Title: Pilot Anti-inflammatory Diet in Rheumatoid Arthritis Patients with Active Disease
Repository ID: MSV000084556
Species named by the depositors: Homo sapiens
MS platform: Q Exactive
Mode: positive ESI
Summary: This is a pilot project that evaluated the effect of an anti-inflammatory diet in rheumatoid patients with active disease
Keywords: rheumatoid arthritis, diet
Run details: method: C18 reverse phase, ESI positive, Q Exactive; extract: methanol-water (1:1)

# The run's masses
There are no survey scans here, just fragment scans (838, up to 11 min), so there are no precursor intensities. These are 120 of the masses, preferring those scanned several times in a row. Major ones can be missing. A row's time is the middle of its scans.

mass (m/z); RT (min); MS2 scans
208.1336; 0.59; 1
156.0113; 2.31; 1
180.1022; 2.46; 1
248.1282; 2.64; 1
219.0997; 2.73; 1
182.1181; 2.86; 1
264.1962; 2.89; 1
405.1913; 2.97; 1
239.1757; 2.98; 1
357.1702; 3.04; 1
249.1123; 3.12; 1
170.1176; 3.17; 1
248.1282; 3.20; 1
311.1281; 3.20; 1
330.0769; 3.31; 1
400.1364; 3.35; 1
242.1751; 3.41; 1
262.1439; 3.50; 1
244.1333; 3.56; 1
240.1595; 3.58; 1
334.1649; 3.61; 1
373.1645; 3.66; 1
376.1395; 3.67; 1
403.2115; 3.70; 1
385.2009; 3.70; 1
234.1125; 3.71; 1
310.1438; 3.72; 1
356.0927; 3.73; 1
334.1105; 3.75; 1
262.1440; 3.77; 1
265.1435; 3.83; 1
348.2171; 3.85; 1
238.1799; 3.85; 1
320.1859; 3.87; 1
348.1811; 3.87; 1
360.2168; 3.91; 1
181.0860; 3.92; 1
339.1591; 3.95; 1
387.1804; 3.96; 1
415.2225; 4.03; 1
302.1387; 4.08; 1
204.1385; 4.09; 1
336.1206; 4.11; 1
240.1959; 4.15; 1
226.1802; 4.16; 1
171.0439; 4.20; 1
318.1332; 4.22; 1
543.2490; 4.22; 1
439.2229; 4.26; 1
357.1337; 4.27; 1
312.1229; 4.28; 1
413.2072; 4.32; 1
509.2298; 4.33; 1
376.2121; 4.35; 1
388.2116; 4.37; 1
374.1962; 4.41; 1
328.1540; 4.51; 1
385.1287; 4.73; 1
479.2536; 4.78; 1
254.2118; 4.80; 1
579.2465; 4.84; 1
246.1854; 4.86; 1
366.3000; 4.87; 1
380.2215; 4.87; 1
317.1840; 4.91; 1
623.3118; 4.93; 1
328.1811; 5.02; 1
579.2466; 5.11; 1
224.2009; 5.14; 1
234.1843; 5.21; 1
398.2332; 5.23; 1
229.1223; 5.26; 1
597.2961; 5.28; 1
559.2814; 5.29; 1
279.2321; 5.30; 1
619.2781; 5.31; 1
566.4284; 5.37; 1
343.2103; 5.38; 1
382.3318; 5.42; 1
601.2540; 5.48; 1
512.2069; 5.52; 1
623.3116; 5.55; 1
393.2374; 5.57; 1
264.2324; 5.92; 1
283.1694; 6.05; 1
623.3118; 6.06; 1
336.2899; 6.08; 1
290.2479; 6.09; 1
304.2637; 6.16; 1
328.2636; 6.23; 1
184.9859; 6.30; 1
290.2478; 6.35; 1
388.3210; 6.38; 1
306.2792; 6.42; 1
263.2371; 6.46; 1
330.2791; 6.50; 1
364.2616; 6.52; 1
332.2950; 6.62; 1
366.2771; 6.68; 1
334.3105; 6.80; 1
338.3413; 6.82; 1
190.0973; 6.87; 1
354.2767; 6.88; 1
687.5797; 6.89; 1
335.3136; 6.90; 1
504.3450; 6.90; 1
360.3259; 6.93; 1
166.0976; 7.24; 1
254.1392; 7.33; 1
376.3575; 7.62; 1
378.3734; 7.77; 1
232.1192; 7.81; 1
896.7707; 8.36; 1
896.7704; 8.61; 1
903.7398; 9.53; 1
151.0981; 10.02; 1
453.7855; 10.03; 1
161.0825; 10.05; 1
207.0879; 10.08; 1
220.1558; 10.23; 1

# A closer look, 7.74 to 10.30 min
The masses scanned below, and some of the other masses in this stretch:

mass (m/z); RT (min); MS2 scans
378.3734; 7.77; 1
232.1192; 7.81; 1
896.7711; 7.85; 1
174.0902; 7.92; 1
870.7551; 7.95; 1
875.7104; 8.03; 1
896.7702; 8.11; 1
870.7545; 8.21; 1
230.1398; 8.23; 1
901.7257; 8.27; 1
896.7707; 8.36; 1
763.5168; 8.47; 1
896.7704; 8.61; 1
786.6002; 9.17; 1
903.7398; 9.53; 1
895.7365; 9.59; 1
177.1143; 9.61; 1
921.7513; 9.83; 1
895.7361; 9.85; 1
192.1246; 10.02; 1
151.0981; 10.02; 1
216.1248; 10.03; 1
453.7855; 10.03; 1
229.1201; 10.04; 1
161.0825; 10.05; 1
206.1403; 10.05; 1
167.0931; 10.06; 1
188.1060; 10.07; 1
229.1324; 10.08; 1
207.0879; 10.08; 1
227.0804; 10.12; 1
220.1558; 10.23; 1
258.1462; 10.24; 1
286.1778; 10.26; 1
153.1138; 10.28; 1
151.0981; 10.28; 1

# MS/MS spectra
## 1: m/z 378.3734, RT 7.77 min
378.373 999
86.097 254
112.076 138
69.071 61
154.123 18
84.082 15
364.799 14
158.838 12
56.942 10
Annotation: A weak lead: FA 20:1 amide of piperidine, C25H47NO, [M+H]+. (p = 0.59).
Annotated peaks: 69.071 C5H9+; 84.082 C5H10N+; 86.097 C5H12N+; 112.076 C6H10NO+; 154.123 C9H16NO+; 378.373 C25H48NO+ precursor

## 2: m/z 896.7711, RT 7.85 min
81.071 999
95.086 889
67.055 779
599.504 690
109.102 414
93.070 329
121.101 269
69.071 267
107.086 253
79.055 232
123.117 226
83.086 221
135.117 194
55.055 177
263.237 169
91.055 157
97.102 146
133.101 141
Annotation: Lipid: TG 54:6 (C57H98O6, [M+NH4]+). Sum composition; the individual chains are not resolved.
Annotated peaks: 55.055 C4H7+; 67.055 C5H7+; 69.071 C5H9+; 79.055 C6H7+; 81.071 C6H9+; 83.086 C6H11+; 91.055 C7H7+; 93.070 C7H9+; 95.086 C7H11+; 97.102 C7H13+; 107.086 C8H11+; 109.102 C8H13+; 121.101 C9H13+; 123.117 C9H15+; 133.101 C10H13+; 135.117 C10H15+; 263.237 C18H31O+; 599.504 C39H67O4+

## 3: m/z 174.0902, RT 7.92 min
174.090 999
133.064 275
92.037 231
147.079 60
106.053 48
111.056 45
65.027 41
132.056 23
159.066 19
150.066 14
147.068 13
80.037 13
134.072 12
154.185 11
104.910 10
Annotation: Neutral losses: HCN to 147.079. By mass alone: 132.056 C7H6N3+. No confident formula. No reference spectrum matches.

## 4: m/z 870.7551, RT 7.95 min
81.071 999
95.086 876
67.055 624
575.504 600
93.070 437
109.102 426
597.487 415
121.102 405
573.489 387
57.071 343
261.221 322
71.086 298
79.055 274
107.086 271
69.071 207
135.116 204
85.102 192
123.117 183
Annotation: Level 3: TG 52:5 | C55H96O6 | [M+NH4]+.
Annotated peaks: 57.071 C4H9+; 67.055 C5H7+; 69.071 C5H9+; 71.086 C5H11+; 79.055 C6H7+; 81.071 C6H9+; 85.102 C6H13+; 93.070 C7H9+; 95.086 C7H11+; 107.086 C8H11+; 109.102 C8H13+; 121.102 C9H13+; 123.117 C9H15+; 135.116 C10H15+; 573.489 C37H65O4+; 575.504 C37H67O4+; 597.487 C39H65O4+

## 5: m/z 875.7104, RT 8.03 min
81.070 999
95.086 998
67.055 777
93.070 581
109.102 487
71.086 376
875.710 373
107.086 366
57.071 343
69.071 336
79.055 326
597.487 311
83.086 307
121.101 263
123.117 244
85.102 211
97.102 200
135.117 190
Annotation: Elutes with scan 4, and together they fit one molecule, C55H96O6, as [M+NH4]+ there and [M+Na]+ here. So this ion is probably C55H96NaO6+.
Annotated peaks: 57.071 C4H9+; 67.055 C5H7+; 69.071 C5H9+; 71.086 C5H11+; 79.055 C6H7+; 81.070 C6H9+; 83.086 C6H11+; 85.102 C6H13+; 93.070 C7H9+; 95.086 C7H11+; 97.102 C7H13+; 107.086 C8H11+; 109.102 C8H13+; 121.101 C9H13+; 123.117 C9H15+; 135.117 C10H15+; 597.487 C37H66NaO4+; 875.710 C55H96NaO6+ precursor

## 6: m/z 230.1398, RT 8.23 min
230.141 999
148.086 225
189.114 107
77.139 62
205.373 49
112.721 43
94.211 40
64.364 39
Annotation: Tentative composition C12H16N5+. A better scan would help confirm this. (p = 0.82).
Annotated peaks: 148.086 C8H10N3+ (C4H6N2 lost); 189.114 C10H13N4+ (C2H3N lost); 230.141 C12H16N5+ precursor

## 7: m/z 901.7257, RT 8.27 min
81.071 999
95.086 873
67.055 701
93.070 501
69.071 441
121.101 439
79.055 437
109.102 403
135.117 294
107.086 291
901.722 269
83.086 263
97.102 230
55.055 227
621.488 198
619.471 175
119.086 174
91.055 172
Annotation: Tentative composition C57H98NaO6+.
Annotated peaks: 55.055 C4H7+; 67.055 C5H7+; 69.071 C5H9+; 79.055 C6H7+; 81.071 C6H9+; 83.086 C6H11+; 91.055 C7H7+; 93.070 C7H9+; 95.086 C7H11+; 97.102 C7H13+; 107.086 C8H11+; 109.102 C8H13+; 119.086 C9H11+; 121.101 C9H13+; 135.117 C10H15+; 901.722 C57H98NaO6+ precursor

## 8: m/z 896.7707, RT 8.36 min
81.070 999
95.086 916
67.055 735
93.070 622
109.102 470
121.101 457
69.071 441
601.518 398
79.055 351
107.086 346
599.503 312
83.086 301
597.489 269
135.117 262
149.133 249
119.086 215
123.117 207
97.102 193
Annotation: Level 3: TG 54:6 | C57H98O6 | [M+NH4]+.
Annotated peaks: 67.055 C5H7+; 69.071 C5H9+; 79.055 C6H7+; 81.070 C6H9+; 83.086 C6H11+; 93.070 C7H9+; 95.086 C7H11+; 97.102 C7H13+; 107.086 C8H11+; 109.102 C8H13+; 119.086 C9H11+; 121.101 C9H13+; 123.117 C9H15+; 135.117 C10H15+; 149.133 C11H17+; 597.489 C39H65O4+; 599.503 C39H67O4+; 601.518 C39H69O4+

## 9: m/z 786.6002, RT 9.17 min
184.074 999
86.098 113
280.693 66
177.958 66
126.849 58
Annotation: Lipid: PC 36:2 (C44H84NO8P, [M+H]+).
Annotated peaks: 184.074 C5H15NO4P+

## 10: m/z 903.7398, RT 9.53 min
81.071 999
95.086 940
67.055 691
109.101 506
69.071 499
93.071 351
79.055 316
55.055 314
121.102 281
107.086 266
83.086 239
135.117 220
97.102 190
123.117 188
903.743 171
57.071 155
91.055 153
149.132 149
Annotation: Likely formula C57H100O6 ([M+Na]+, ion C57H100NaO6+). (p = 0.81). Class: Glycerolipids. A better scan would help confirm this.
Annotated peaks: 55.055 C4H7+; 57.071 C4H9+; 67.055 C5H7+; 69.071 C5H9+; 79.055 C6H7+; 81.071 C6H9+; 83.086 C6H11+; 91.055 C7H7+; 93.071 C7H9+; 95.086 C7H11+; 97.102 C7H13+; 107.086 C8H11+; 109.101 C8H13+; 121.102 C9H13+; 123.117 C9H15+; 135.117 C10H15+; 149.132 C11H17+; 903.743 C57H100NaO6+ precursor

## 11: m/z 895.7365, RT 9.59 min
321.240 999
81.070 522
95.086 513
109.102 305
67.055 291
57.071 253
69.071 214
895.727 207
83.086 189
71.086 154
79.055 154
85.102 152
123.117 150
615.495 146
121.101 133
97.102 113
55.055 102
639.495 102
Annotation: Tentative composition C55H100NaO7+.
Annotated peaks: 55.055 C4H7+; 57.071 C4H9+; 67.055 C5H7+; 69.071 C5H9+; 71.086 C5H11+; 79.055 C6H7+; 81.070 C6H9+; 83.086 C6H11+; 85.102 C6H13+; 95.086 C7H11+; 97.102 C7H13+; 109.102 C8H13+; 121.101 C9H13+; 123.117 C9H15+; 321.240 C18H34NaO3+; 639.495 C39H68NaO5+

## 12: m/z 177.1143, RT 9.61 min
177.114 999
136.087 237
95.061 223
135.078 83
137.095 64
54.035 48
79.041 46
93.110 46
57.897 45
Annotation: By mass alone: 136.087 C7H10N3+, 95.061 C5H7N2+. No confident formula. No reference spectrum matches.

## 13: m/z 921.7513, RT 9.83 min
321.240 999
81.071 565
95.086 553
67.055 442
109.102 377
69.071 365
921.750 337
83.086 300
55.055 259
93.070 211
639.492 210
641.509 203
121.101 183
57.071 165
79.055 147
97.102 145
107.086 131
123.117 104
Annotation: Tentative composition C57H102NaO7+.
Annotated peaks: 55.055 C4H7+; 57.071 C4H9+; 67.055 C5H7+; 69.071 C5H9+; 79.055 C6H7+; 81.071 C6H9+; 83.086 C6H11+; 93.070 C7H9+; 95.086 C7H11+; 97.102 C7H13+; 107.086 C8H11+; 109.102 C8H13+; 121.101 C9H13+; 123.117 C9H15+; 321.240 C18H34NaO3+; 921.750 C57H102NaO7+ precursor

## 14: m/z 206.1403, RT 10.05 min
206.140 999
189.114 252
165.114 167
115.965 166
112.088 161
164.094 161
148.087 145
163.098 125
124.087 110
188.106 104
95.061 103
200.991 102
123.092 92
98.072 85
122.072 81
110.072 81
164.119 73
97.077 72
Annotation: The ion is C10H16N5+. (p = 0.99).
Annotated peaks: 95.061 C5H7N2+; 97.077 C5H9N2+; 98.072 C4H8N3+; 110.072 C5H8N3+ (C5H8N2 lost); 112.088 C5H10N3+ (C5H6N2 lost); 122.072 C6H8N3+ (C4H8N2 lost); 123.092 C7H11N2+ (C3H5N3 lost); 124.087 C6H10N3+ (C4H6N2 lost); 148.087 C8H10N3+ (C2H6N2 lost); 163.098 C8H11N4+ (C2H5N lost); 164.094 C7H10N5+ (C3H6 lost); 164.119 C9H14N3+ (CH2N2 lost); 165.114 C8H13N4+ (C2H3N lost); 188.106 C10H12N4+•; 189.114 C10H13N4+ (NH3 lost); 206.140 C10H16N5+ precursor

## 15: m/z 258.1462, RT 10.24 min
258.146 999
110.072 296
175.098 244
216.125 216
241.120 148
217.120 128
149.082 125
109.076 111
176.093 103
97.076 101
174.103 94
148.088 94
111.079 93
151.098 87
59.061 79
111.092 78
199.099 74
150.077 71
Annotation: The ion is C12H16N7+. This ion alone may not settle the call. (p = 0.98).
Annotated peaks: 59.061 C2H7N2+; 97.076 C5H9N2+; 109.076 C6H9N2+; 110.072 C5H8N3+; 111.092 C6H11N2+; 148.088 C8H10N3+; 149.082 C7H9N4+; 150.077 C6H8N5+; 151.098 C7H11N4+; 174.103 C10H12N3+ (C2H4N4 lost); 175.098 C9H11N4+ (C3H5N3 lost); 176.093 C8H10N5+ (C4H6N2 lost); 199.099 C11H11N4+ (CH5N3 lost); 216.125 C11H14N5+ (CH2N2 lost); 217.120 C10H13N6+ (C2H3N lost); 241.120 C12H13N6+ (NH3 lost); 258.146 C12H16N7+ precursor

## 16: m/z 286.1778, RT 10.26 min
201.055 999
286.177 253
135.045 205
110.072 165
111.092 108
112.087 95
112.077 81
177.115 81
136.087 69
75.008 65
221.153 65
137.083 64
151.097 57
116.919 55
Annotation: By mass alone: 136.087 C7H10N3+, 112.087 C5H10N3+, 111.092 C6H11N2+, 110.072 C5H8N3+, 75.008 C2H3O3+. No confident formula. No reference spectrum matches.

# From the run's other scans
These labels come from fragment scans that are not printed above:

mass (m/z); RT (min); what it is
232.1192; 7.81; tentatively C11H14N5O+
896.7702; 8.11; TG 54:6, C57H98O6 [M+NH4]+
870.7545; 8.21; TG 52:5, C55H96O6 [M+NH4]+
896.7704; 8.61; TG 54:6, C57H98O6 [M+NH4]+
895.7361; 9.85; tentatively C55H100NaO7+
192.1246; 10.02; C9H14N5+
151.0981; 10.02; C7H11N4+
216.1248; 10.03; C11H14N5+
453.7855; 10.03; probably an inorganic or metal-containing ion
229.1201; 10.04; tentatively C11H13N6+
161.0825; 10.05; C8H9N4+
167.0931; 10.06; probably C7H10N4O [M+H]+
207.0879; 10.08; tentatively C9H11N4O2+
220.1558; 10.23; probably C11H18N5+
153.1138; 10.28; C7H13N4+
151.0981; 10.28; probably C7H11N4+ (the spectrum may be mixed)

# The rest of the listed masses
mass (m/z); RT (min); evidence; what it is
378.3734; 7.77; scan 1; tentatively FA 20:1 amide of piperidine, C25H47NO [M+H]+, usually a lab contaminant
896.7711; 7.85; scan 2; TG 54:6, C57H98O6 [M+NH4]+
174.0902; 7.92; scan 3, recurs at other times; unlabelled (perhaps background, or a peak's tail)
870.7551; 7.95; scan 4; TG 52:5, C55H96O6 [M+NH4]+
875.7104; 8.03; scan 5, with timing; probably [M+Na]+ of the molecule that gives 870.7551 (TG 52:5)
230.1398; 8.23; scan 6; tentatively C12H16N5+
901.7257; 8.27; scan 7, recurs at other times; tentatively C57H98NaO6+ (perhaps background, or a peak's tail)
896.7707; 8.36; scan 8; TG 54:6, C57H98O6 [M+NH4]+
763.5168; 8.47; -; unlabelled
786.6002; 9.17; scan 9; PC 36:2, C44H84NO8P [M+H]+
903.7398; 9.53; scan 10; probably C57H100O6 [M+Na]+
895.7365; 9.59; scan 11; tentatively C55H100NaO7+
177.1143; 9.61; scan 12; unlabelled
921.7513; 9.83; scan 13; tentatively C57H102NaO7+
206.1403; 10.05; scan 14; C10H16N5+
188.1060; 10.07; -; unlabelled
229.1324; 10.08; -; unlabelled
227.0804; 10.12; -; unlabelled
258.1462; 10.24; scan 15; probably C12H16N7+
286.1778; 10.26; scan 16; unlabelled

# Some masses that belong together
- At 7.95 min, 2 masses probably come from one molecule, TG 52:5 (C55H96O6): 870.7551 [M+NH4]+ and 875.7104 [M+Na]+.